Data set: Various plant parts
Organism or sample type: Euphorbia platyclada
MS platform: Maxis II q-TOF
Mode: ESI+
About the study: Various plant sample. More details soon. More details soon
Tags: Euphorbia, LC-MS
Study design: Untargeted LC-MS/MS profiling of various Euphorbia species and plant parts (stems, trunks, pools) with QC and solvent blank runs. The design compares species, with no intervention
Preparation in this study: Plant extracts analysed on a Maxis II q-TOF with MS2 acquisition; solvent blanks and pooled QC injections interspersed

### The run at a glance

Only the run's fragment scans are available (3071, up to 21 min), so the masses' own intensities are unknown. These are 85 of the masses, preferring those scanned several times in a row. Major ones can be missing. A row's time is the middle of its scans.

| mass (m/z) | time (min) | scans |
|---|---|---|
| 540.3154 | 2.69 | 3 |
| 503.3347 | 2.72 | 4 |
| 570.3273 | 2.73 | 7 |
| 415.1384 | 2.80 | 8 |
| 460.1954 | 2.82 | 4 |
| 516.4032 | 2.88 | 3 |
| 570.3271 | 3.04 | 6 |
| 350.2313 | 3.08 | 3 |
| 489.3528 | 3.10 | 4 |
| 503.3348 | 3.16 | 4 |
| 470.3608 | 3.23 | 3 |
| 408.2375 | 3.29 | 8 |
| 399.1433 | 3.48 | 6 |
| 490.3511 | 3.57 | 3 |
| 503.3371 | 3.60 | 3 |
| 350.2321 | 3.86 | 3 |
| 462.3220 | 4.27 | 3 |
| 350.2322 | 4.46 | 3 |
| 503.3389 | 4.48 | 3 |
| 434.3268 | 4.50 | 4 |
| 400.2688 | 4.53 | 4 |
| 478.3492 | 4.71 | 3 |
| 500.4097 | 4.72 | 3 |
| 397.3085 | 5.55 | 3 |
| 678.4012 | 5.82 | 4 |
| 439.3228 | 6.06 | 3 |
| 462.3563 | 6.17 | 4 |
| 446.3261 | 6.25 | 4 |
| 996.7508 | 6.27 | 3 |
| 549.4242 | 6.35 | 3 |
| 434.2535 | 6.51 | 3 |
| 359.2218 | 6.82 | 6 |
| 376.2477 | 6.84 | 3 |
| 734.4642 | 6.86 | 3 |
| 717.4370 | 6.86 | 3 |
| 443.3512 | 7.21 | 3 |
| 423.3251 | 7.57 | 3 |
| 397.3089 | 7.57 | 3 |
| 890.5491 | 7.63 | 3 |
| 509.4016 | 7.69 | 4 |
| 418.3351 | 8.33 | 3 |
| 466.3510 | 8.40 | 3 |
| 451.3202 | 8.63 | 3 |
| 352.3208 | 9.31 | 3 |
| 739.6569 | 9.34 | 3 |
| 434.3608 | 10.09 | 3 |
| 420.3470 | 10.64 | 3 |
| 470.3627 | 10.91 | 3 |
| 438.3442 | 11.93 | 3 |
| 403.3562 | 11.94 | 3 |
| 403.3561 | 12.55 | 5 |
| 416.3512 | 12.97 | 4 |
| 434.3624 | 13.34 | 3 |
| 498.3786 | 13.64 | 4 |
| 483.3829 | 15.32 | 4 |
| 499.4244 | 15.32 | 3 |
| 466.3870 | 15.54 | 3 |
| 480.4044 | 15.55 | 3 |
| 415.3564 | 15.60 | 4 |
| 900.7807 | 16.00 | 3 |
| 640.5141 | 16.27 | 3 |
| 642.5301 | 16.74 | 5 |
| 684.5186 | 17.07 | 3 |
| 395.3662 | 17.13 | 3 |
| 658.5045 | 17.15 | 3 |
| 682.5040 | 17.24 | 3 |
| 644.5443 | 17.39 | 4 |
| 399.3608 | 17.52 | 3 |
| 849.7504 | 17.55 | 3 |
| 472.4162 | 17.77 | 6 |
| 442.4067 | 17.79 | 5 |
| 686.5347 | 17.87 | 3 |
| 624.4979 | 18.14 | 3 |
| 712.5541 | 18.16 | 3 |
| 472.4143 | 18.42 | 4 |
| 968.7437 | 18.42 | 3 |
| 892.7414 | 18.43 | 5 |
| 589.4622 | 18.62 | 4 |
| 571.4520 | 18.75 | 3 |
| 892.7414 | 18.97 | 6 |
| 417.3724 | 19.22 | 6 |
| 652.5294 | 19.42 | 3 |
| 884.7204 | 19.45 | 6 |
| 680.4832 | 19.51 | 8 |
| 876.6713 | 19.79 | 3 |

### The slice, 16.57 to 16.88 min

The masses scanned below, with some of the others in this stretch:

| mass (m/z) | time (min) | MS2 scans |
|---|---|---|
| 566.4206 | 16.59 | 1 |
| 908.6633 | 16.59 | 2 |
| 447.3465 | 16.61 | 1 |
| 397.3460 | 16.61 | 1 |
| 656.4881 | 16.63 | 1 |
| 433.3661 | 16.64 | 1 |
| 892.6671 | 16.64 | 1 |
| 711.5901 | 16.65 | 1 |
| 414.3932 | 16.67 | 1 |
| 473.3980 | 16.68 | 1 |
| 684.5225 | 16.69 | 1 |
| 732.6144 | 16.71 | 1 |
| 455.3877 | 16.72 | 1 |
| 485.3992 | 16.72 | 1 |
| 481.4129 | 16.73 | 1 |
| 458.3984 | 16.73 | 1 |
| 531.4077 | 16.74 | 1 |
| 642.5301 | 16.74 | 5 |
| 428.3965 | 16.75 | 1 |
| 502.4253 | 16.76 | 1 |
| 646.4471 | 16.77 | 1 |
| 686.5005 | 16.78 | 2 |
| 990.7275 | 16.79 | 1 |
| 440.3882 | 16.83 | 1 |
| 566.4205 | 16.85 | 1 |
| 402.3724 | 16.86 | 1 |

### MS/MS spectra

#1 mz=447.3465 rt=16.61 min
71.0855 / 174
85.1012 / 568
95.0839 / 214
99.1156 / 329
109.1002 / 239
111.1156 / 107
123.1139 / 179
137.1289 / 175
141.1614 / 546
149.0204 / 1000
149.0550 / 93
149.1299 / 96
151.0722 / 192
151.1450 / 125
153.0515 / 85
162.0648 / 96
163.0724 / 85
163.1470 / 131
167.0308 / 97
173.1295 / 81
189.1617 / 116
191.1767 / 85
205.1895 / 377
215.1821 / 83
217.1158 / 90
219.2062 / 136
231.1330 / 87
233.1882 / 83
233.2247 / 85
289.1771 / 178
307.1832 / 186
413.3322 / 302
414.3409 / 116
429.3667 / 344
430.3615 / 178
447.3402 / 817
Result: The ion is C28H47O4+. Much of the strong signal is not assigned to this ion.

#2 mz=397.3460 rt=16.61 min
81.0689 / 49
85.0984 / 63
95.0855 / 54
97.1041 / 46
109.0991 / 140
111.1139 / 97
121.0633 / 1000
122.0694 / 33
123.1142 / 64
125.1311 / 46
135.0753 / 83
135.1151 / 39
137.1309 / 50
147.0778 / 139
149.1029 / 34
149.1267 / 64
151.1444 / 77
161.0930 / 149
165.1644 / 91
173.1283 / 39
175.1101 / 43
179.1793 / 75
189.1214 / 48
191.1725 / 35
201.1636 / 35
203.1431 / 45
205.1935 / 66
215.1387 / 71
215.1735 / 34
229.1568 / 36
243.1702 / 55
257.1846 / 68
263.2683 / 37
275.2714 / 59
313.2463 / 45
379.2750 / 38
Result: Low-mass fragments fit 165.1644 C12H21+. Formula candidates: C23H45N2O3+ 0.12. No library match.

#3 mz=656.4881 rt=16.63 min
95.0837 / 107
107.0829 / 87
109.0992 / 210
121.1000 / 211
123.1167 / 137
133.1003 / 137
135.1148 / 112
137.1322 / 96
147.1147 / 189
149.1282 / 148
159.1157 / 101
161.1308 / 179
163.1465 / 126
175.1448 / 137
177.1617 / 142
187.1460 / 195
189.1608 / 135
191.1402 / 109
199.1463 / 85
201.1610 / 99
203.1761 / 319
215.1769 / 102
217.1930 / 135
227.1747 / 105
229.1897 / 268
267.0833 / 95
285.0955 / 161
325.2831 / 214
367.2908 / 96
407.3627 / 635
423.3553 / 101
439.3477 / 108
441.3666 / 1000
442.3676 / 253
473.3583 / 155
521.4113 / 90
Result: Best ion formula, uncertain: C40H66NO6+. A better scan would help confirm this. (p = 0.72).
Assigned peaks: 95.0837: C7H11+ | 109.0992: C8H13+ | 123.1167: C9H15+ | 135.1148: C10H15+ | 147.1147: C11H15+ | 159.1157: C12H15+ | 163.1465: C12H19+ | 187.1460: C14H19+ | 199.1463: C15H19+ | 201.1610: C15H21+ | 215.1769: C16H23+ | 267.0833: C13H15O6+ | 407.3627: C30H47+ | 441.3666: C30H49O2+ | 473.3583: C30H49O4+ | 521.4113: C39H53+

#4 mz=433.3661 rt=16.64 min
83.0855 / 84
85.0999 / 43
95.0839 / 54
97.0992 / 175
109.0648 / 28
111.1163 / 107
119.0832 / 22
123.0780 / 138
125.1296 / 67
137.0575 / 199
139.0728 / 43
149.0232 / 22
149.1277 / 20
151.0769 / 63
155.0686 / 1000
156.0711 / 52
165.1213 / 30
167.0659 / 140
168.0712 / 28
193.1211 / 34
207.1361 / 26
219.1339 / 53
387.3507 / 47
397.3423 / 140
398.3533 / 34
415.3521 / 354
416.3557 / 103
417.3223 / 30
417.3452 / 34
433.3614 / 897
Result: Precursor loses H2O to 415.3521, 2 H2O to 397.3423. Formula candidates: C23H49N2O5+ 0.69; C26H50NaO3+ 0.12. If right, neutral C23H48N2O5, [M+H]+. If C23H49N2O5+: peaks explained: 415.3521 C23H47N2O4+, 397.3423 C23H45N2O3+, 219.1339 C9H19N2O4+, 167.0659 C4H11N2O5+, 155.0686 C8H11O3+, 151.0769 C9H11O2+, 139.0728 C3H11N2O4+, 123.0780 C3H11N2O3+, 111.1163 C8H15+, 97.0992 C7H13+, 95.0839 C7H11+, 85.0999 C6H13+, 83.0855 C6H11+. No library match.

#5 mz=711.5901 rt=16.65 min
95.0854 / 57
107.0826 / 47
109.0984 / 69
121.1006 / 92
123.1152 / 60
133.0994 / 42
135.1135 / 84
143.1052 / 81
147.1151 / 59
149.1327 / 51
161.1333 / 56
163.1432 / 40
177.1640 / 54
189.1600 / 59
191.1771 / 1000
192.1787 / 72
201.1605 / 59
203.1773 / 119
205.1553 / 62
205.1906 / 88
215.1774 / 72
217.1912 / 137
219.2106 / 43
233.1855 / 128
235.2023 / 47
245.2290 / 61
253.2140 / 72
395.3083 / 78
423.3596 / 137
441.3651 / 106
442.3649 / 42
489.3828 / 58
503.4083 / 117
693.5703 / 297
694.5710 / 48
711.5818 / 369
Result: Best ion formula, uncertain: C46H79O5+. (p = 0.57).
Assigned peaks: 95.0854: C7H11+ | 123.1152: C9H15+ | 143.1052: C8H15O2+ | 147.1151: C11H15+ | 215.1774: C16H23+ | 219.2106: C16H27+ | 253.2140: C16H29O2+ | 423.3596: C30H47O+ | 503.4083: C32H55O4+

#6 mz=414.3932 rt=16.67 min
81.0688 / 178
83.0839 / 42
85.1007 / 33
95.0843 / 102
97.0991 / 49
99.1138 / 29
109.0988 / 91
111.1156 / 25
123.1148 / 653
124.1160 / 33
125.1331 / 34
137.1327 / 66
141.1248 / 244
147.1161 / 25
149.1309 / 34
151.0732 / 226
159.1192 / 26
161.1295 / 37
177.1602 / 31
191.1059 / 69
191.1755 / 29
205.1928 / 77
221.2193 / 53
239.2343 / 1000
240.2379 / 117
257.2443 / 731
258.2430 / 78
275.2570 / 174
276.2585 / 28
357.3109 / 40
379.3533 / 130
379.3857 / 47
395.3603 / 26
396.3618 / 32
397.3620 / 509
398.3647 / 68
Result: C25H52NO3+; most likely C25H48O3 as [M+NH4]+. No structure assigned. (p = 0.91).
Assigned peaks: 81.0688: C6H9+ | 83.0839: C6H11+ | 95.0843: C7H11+ | 97.0991: C7H13+ | 123.1148: C9H15+ | 239.2343: C16H31O+ | 257.2443: C16H33O2+ | 258.2430: C15H32NO2+ | 275.2570: C16H35O3+ | 379.3533: C25H47O2+

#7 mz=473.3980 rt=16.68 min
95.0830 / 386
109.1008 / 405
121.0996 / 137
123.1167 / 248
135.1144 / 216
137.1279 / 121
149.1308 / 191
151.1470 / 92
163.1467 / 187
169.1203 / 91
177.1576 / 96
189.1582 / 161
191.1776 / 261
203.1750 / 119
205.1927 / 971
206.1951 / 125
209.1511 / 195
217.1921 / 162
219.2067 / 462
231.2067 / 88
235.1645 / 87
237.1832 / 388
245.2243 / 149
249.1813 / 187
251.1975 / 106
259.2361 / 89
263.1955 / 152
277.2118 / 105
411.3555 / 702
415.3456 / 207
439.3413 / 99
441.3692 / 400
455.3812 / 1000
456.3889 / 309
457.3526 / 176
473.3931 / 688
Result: The ion is C31H53O3+. Much of the strong signal is not assigned to this ion.

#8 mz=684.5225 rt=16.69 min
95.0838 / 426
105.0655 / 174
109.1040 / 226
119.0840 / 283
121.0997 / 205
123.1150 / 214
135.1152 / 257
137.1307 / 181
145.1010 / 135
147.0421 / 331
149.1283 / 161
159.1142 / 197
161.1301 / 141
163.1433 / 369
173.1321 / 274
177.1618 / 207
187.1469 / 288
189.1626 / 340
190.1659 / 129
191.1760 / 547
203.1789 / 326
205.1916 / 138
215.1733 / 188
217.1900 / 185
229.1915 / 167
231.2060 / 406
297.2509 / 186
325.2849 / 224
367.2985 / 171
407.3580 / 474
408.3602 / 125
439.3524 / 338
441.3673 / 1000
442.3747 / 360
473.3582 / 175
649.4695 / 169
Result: The ion is C42H70NO6+. (p = 0.90).
Assigned peaks: 95.0838: C7H11+ | 119.0840: C9H11+ | 123.1150: C9H15+ | 135.1152: C10H15+ | 145.1010: C11H13+ | 147.0421: C9H7O2+ | 173.1321: C13H17+ | 187.1469: C14H19+ | 325.2849: C24H37+ | 367.2985: C26H39O+ | 439.3524: C30H47O2+ | 441.3673: C30H49O2+ | 473.3582: C30H49O4+

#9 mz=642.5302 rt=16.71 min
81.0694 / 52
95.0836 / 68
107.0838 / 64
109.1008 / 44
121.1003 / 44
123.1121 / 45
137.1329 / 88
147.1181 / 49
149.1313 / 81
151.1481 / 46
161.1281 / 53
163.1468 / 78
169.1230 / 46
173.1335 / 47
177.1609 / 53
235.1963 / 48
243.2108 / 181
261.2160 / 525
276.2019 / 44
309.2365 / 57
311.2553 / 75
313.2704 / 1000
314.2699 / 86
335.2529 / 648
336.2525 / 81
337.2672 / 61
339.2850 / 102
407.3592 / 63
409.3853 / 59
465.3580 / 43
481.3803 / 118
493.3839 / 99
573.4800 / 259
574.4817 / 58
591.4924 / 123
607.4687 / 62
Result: Best ion formula, uncertain: C37H72NO7+. A better scan would help confirm this.

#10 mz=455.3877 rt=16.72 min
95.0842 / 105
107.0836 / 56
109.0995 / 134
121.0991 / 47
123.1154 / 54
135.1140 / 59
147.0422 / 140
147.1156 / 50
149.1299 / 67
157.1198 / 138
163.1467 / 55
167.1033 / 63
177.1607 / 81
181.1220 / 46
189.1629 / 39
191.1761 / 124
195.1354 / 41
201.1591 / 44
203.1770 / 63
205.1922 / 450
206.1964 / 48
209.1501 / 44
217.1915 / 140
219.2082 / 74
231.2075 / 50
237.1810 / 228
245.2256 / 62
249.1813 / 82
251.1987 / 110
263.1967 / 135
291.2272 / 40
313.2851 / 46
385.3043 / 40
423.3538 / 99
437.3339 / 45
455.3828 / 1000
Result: Best ion formula, uncertain: C31H51O2+. A better scan would help confirm this.

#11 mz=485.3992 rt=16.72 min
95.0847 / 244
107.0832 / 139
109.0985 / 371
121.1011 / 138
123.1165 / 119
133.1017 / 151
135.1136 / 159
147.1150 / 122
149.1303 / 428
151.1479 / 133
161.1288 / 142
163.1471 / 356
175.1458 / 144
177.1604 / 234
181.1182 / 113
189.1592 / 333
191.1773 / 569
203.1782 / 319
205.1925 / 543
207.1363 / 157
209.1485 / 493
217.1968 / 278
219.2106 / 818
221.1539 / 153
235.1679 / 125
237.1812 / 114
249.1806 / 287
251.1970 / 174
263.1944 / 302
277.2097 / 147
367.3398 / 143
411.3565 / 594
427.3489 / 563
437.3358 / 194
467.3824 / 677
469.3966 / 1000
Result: Formula candidates: C27H53N2O5+ 0.09. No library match.

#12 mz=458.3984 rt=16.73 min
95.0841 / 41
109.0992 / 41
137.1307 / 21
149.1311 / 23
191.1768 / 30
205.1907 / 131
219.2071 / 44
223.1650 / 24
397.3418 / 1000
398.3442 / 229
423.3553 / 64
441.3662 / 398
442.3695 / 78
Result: C30H52NO2+; most likely C30H48O2 as [M+NH4]+. No structure assigned. A better scan would help confirm this. (p = 0.91).
Assigned peaks: 95.0841: C7H11+ | 109.0992: C8H13+ | 397.3418: C28H45O+

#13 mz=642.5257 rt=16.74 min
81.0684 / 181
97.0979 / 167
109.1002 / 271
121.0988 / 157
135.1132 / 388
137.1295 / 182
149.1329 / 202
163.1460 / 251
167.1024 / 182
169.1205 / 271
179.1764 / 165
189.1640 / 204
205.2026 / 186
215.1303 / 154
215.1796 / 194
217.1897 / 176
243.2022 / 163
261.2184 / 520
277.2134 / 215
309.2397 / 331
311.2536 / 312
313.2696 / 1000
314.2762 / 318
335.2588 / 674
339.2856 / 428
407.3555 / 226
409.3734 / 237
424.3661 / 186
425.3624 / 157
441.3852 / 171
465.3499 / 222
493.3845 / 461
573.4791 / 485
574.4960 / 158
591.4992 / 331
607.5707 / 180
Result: Best ion formula, uncertain: C37H72NO7+. A better scan would help confirm this. (p = 0.70).
Assigned peaks: 81.0684: C6H9+ | 109.1002: C8H13+ | 163.1460: C12H19+ | 169.1205: C10H17O2+ | 215.1796: C16H23+ | 261.2184: C18H29O+ | 277.2134: C18H29O2+ | 309.2397: C19H33O3+ | 313.2696: C19H37O3+ | 335.2588: C21H35O3+ | 339.2856: C21H39O3+ | 407.3555: C26H47O3+ | 425.3624: C26H49O4+

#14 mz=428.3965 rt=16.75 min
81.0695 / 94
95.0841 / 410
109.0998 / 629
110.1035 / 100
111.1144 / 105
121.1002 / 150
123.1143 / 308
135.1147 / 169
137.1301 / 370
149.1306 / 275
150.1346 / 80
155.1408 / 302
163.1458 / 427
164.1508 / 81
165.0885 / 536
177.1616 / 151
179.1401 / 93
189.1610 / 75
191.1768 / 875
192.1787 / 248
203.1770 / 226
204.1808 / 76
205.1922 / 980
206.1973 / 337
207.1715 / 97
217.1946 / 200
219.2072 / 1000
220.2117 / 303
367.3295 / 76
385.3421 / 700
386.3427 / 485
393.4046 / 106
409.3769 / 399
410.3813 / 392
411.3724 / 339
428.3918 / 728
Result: C30H51O+; most likely C30H50O as [M+H]+. No structure assigned. What was isolated is the M+1 isotope of that ion. (p = 0.81)

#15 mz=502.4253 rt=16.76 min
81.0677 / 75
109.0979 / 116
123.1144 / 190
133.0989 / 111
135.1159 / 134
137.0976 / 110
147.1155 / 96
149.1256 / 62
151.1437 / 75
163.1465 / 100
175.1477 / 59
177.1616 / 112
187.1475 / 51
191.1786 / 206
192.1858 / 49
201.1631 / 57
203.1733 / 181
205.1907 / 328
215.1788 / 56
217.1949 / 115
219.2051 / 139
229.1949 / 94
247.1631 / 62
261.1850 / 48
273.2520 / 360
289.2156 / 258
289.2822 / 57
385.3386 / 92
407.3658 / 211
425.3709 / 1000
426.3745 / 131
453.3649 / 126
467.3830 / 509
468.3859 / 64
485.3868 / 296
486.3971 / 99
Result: Best ion formula, uncertain: C32H56NO3+. Much of the strong signal is not assigned to this ion.

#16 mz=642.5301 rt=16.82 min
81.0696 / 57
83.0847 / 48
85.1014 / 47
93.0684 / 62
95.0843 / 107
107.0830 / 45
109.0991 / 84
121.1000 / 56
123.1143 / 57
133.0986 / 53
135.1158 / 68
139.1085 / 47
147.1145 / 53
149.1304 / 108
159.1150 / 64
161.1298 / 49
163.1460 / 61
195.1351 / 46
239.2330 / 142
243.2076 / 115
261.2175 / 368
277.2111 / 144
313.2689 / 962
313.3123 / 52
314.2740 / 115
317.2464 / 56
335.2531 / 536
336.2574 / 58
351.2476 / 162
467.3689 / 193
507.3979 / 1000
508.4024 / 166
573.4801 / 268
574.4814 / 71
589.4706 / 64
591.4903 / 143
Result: Best ion formula, uncertain: C37H72NO7+. A better scan would help confirm this. Much of the strong signal is not assigned to this ion.

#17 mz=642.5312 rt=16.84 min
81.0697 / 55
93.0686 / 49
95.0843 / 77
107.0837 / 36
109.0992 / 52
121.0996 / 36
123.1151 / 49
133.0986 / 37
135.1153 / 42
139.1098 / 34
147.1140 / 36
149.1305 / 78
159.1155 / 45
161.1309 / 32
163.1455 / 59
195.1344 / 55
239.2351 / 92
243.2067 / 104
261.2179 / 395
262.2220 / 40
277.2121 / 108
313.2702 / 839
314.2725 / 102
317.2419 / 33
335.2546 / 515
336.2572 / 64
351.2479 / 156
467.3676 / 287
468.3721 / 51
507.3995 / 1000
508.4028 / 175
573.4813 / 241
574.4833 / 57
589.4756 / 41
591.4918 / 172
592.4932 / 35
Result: Best ion formula, uncertain: C37H72NO7+. Much of the strong signal is not assigned to this ion.

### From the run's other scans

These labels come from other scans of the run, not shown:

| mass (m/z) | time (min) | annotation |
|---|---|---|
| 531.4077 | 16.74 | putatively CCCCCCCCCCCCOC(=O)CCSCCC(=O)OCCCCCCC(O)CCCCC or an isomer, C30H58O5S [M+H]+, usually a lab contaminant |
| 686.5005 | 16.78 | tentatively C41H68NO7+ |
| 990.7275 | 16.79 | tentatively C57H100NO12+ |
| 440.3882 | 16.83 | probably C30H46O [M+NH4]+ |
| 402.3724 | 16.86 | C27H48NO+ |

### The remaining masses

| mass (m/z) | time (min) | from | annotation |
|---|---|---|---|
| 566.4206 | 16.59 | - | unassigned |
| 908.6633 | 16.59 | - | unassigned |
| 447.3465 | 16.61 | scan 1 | probably C28H47O4+ (the spectrum may be mixed) |
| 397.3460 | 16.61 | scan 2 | unassigned |
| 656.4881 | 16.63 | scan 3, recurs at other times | tentatively C40H66NO6+ (perhaps background, or a peak's tail) |
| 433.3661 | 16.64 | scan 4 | unassigned |
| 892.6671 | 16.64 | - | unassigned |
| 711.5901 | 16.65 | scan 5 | tentatively C46H79O5+ |
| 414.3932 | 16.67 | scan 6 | probably C25H48O3 [M+NH4]+ |
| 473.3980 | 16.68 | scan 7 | probably C31H53O3+ (the spectrum may be mixed) |
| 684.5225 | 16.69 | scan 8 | C42H70NO6+ |
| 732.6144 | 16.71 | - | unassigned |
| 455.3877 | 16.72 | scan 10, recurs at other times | tentatively C31H51O2+ (perhaps background, or a peak's tail) |
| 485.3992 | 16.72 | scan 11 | unassigned |
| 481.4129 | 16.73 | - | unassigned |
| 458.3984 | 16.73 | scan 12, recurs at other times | probably C30H48O2 [M+NH4]+ (perhaps background, or a peak's tail) |
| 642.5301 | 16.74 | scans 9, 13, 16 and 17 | tentatively C37H72NO7+ |
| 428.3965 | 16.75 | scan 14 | perhaps an isotope peak of C30H51O+ |
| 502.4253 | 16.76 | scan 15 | tentatively C32H56NO3+ (the spectrum may be mixed) |
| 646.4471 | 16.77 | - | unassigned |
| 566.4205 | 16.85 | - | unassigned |